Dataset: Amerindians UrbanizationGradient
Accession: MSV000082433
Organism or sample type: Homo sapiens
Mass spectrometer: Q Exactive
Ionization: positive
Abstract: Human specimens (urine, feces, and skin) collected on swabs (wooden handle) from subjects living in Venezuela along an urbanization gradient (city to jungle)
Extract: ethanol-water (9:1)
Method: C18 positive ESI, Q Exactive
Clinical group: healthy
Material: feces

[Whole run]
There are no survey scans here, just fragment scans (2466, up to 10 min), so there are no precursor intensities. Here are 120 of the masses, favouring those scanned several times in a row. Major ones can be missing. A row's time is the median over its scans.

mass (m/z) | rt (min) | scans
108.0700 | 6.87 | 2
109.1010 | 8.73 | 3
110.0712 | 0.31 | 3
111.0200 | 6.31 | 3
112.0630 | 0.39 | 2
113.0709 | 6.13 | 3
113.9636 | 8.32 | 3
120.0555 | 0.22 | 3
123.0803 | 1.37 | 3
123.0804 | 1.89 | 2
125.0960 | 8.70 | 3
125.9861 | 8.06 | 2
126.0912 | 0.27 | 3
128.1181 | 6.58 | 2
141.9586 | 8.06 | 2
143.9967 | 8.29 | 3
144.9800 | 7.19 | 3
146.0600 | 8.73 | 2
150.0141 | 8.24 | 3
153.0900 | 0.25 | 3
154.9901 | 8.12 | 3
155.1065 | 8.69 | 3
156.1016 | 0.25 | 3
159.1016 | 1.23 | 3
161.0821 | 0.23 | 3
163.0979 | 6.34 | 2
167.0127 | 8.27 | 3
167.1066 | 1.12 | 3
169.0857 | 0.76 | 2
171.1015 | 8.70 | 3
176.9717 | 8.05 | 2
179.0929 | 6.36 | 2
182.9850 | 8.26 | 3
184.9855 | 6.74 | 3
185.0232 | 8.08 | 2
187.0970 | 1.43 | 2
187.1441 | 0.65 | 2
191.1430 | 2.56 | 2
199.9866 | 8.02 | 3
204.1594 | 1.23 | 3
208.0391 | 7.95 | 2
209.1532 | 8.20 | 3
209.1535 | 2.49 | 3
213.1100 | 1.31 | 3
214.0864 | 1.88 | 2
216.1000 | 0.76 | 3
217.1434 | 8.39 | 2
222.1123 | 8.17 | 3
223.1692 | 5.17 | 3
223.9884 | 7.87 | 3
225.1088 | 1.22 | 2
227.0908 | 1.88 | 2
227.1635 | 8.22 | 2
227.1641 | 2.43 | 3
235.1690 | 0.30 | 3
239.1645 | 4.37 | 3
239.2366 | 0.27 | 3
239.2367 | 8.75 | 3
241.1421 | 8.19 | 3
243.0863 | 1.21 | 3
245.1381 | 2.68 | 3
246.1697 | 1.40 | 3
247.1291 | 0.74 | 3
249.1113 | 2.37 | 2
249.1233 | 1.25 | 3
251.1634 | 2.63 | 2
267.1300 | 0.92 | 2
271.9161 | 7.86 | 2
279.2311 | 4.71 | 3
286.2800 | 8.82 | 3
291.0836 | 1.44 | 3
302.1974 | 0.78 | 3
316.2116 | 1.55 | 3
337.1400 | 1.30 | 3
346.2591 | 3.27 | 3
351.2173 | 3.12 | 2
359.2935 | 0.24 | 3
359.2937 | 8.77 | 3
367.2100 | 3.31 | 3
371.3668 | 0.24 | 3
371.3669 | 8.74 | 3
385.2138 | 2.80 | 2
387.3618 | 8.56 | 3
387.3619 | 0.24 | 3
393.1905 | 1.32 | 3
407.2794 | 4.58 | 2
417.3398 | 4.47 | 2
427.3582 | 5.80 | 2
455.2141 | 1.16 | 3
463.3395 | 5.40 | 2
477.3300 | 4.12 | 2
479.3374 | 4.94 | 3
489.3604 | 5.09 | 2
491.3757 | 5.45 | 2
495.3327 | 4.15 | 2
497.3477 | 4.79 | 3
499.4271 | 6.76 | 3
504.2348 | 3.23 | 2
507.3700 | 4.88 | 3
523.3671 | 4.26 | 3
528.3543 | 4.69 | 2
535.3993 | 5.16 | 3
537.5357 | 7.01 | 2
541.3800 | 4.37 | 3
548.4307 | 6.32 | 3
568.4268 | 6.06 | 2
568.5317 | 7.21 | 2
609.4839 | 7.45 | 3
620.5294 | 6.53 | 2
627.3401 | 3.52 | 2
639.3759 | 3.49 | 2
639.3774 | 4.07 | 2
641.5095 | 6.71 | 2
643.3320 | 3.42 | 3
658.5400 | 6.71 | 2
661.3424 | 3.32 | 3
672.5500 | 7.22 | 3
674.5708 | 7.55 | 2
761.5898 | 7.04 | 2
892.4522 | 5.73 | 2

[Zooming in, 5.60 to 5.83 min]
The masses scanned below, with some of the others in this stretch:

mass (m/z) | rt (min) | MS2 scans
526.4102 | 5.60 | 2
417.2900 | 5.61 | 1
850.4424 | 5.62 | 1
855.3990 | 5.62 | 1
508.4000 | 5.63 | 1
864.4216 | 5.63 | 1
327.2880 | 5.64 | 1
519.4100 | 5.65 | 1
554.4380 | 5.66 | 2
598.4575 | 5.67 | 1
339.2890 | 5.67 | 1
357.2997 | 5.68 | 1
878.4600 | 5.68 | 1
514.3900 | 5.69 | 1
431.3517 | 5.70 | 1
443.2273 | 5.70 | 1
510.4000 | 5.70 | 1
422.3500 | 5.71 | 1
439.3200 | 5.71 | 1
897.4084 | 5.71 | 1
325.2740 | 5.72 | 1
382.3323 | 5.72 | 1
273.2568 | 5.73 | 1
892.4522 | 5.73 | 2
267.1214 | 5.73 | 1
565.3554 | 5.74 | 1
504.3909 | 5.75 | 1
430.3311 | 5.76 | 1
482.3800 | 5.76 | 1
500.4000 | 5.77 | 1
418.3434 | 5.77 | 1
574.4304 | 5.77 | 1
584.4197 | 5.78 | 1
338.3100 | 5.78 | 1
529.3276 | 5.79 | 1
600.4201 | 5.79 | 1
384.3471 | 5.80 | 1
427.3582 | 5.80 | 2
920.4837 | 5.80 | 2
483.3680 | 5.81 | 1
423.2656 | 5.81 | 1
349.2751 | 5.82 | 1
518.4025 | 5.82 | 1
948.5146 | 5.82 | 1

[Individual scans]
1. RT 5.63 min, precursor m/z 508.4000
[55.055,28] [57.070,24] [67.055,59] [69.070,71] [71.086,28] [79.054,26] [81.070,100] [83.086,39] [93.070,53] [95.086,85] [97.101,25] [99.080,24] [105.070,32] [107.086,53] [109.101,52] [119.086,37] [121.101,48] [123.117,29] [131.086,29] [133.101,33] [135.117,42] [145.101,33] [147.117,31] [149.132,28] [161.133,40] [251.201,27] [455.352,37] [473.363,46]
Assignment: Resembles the [M+NH4]+ spectrum of alisol A 24-acetate (CC(=O)OC(C(O)CC(C)C1=C2CC(O)C3C4(C)CCC(=O)C(C)(C)C4CCC3(C)C2(C)CC1)C(C)(C)O, m/z 550.4102); the precursor differs by -C2H2O. Likely C30H50O5, observed as [M+NH4]+. Treat the relationship as a lead only.

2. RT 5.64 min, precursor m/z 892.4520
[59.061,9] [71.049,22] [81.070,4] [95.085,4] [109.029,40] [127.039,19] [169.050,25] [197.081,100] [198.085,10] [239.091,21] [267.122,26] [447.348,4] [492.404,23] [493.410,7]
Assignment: The ion is C42H70NO19+. (p = 0.98)

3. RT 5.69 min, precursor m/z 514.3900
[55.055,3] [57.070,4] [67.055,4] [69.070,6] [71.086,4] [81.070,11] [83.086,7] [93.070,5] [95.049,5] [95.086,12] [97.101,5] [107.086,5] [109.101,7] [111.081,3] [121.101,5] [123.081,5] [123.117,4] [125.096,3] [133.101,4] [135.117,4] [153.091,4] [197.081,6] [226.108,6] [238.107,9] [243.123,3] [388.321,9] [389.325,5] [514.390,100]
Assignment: The ion is best explained as C32H52NO4+.

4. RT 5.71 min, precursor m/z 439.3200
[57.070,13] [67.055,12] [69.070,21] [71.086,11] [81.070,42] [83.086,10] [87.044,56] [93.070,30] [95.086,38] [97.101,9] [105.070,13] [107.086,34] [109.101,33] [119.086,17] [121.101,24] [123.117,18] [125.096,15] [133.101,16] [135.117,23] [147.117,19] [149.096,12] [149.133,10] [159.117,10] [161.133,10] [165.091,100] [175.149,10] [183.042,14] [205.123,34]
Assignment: The ion is C29H43O3+. (p = 1.00).
Structure candidates, most likely first:
  CC(C)=CCCC(C)=CCCC(C)=CCCC(C)(O)CCC12OC1(C)C(=O)C(C)=C(C)C2=O as [M+H-H2O]+ (0.18)
  CC(C)=CCCC(C)=CCCC(C)=CCCC(C)(O)CCC1=C(C)C(=O)C2(C)OC2(C)C1=O as [M+H-H2O]+ (0.07)
  CC(C)=CCCC(C)=CCCC(C)=CCCC1(C)CCc2c(C=O)c(O)c(C)c(C)c2O1 as [M+H]+ (0.07)
  none of these (0.68)

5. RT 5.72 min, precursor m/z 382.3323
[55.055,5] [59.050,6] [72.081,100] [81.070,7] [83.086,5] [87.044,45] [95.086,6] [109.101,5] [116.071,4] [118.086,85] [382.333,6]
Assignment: A weak lead: FA 18:1 amide of valine, C23H43NO3, [M+H]+. (p = 0.59)

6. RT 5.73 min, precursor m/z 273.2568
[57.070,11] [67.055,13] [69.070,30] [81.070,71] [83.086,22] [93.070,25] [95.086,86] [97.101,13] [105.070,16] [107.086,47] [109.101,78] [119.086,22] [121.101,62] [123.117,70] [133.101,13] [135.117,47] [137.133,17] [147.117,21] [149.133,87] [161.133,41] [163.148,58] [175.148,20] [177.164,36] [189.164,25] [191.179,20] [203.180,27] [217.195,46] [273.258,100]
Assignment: Peaks explained: 149.133 C11H17+, 109.101 C8H13+, 95.086 C7H11+. The ion is C20H33+. (p = 1.00)

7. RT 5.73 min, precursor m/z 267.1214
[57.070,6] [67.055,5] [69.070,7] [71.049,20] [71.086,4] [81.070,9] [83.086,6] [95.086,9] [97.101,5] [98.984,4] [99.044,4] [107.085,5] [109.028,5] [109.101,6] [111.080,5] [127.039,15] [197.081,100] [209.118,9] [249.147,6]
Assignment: Ion C14H19O5+, likely [M+H]+ of C14H18O5; structure open. A better scan would help confirm this. (p = 0.82)

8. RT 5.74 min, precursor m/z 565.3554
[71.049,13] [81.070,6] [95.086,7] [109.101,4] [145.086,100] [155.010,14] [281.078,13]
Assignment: Fragments with one fitting formula: 95.086 C7H11+, 81.070 C6H9+, 71.049 C4H7O+.

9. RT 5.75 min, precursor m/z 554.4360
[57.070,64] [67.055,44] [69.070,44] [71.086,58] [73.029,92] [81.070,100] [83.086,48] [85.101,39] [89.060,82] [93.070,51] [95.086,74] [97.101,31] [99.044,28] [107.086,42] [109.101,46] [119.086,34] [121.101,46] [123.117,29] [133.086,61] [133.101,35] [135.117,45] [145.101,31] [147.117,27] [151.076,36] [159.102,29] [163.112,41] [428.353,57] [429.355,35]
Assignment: Ion C32H60NO6+, likely [M+NH4]+ of C32H56O6; structure open. (p = 0.87)

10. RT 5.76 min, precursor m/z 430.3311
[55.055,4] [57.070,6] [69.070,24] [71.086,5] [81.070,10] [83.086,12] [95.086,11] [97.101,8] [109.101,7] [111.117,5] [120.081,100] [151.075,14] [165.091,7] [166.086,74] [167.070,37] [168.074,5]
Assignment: A weak lead: FA 18:1 amide of phenylalanine, C27H43NO3, [M+H]+. (p = 0.50)

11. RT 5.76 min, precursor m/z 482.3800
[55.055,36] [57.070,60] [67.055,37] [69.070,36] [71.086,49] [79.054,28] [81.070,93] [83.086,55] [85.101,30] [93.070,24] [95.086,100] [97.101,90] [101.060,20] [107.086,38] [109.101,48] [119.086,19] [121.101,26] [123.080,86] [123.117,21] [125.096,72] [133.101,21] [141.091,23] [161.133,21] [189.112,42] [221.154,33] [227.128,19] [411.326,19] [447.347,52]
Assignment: Tentative composition C28H52NO5+. This ion alone may not settle the call. (p = 0.60)

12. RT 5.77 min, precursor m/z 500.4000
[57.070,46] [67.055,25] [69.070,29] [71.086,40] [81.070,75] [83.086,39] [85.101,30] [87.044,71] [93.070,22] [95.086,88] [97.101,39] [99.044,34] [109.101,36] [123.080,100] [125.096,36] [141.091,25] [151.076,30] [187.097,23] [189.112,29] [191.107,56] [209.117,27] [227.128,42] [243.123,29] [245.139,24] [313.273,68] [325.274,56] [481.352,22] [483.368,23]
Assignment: Fragments with one fitting formula: 95.086 C7H11+, 87.044 C4H7O2+, 81.070 C6H9+, 71.086 C5H11+, 57.070 C4H9+.

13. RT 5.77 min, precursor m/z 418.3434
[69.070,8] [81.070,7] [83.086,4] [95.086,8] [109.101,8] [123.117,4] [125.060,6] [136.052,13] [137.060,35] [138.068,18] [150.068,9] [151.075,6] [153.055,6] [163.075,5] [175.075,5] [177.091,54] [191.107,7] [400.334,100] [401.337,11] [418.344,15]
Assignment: Ranked ion formulas (unconfirmed): C25H44N3O2+ 0.49; C23H49NO3P+ 0.12. Neutral losses: H2O to 400.334. Fragments with one fitting formula: 109.101 C8H13+, 95.086 C7H11+, 81.070 C6H9+, 69.070 C5H9+.

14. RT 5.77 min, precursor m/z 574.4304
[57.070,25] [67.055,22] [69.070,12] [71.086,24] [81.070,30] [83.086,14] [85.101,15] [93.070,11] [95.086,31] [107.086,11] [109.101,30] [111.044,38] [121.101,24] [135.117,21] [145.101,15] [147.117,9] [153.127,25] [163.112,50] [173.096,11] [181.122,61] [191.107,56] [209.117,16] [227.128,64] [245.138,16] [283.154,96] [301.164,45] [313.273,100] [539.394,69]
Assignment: Tentative composition C31H60NO8+.

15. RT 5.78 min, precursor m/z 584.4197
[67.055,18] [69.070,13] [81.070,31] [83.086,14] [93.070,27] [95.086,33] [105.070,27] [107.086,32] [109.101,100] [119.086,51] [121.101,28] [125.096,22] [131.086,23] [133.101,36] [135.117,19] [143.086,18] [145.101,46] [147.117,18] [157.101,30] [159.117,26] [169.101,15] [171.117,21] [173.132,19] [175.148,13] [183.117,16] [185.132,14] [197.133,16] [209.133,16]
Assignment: Fragments with one fitting formula: 145.101 C11H13+, 119.086 C9H11+, 109.101 C8H13+, 107.086 C8H11+, 95.086 C7H11+.

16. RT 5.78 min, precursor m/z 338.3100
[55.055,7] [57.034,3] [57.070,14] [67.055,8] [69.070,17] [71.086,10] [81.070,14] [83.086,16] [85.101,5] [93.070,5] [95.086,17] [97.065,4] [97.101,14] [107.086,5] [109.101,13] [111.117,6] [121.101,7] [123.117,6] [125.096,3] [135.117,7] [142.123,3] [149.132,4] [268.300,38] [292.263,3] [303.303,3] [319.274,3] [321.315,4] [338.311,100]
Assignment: Fragments with one fitting formula: 97.101 C7H13+, 95.086 C7H11+, 83.086 C6H11+, 81.070 C6H9+, 69.070 C5H9+.

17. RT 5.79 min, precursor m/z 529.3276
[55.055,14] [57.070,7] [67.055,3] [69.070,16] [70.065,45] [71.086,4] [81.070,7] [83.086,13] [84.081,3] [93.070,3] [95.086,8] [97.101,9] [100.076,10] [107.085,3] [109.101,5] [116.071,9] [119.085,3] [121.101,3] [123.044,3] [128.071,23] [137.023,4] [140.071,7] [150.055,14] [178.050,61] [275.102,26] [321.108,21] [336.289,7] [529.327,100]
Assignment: Fragment formulas: 178.050 C9H8NO3+, 70.065 C4H8N+. Tentative composition C30H45N2O6+. (p = 0.70) Likely class: Carboxylic acids and derivatives.

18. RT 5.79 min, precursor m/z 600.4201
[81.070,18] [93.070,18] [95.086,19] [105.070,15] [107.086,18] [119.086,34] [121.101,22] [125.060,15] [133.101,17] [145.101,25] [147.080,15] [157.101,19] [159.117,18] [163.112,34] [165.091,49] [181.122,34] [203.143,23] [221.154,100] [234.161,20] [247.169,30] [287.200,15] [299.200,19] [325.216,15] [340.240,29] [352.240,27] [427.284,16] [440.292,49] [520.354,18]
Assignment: Fragments with one fitting formula: 157.101 C12H13+, 145.101 C11H13+, 119.086 C9H11+, 107.086 C8H11+, 95.086 C7H11+.

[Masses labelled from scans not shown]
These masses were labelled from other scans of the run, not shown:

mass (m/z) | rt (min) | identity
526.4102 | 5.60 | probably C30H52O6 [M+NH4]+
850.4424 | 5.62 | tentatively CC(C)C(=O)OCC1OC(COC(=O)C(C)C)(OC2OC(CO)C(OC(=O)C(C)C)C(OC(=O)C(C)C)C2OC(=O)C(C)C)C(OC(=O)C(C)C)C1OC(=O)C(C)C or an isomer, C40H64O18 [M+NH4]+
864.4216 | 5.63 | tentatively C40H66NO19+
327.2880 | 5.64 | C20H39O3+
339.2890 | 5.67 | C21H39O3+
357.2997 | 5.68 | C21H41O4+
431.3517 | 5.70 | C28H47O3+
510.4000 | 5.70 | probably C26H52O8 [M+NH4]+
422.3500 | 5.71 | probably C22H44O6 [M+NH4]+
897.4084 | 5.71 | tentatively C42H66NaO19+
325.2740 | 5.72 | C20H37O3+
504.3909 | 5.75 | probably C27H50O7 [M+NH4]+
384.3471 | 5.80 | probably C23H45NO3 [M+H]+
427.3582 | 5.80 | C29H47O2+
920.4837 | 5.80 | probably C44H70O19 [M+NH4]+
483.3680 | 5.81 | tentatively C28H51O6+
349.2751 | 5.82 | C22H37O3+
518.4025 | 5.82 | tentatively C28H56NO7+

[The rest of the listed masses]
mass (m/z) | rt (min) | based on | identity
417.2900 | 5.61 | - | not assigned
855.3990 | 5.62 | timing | probably [M+Na]+ of the molecule that gives 850.4424 (C40H64O18)
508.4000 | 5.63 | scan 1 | probably C30H50O5 [M+NH4]+
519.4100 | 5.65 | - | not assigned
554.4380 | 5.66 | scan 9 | probably C32H56O6 [M+NH4]+
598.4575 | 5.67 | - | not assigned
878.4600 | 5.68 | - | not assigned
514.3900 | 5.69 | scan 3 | C32H52NO4+
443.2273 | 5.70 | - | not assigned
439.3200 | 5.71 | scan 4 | C29H43O3+
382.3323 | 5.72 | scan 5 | tentatively FA 18:1 amide of valine, C23H43NO3 [M+H]+
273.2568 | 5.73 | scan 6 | C20H33+
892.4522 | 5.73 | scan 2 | C42H70NO19+
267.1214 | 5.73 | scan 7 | probably C14H18O5 [M+H]+
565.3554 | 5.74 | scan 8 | not assigned
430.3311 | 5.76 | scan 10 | tentatively FA 18:1 amide of phenylalanine, C27H43NO3 [M+H]+
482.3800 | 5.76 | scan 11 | tentatively C28H52NO5+
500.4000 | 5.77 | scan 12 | not assigned
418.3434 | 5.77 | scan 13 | not assigned
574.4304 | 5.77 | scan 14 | tentatively C31H60NO8+
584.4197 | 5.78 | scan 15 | not assigned
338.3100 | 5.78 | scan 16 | not assigned
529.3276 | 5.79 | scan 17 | tentatively C30H45N2O6+
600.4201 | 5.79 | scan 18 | not assigned
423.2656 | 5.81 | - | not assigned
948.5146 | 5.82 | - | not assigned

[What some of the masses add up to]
- At 5.62 min, 2 masses probably come from one molecule, tentatively CC(C)C(=O)OCC1OC(COC(=O)C(C)C)(OC2OC(CO)C(OC(=O)C(C)C)C(OC(=O)C(C)C)C2OC(=O)C(C)C)C(OC(=O)C(C)C)C1OC(=O)C(C)C or an isomer (C40H64O18): 850.4424 [M+NH4]+ and 855.3990 [M+Na]+.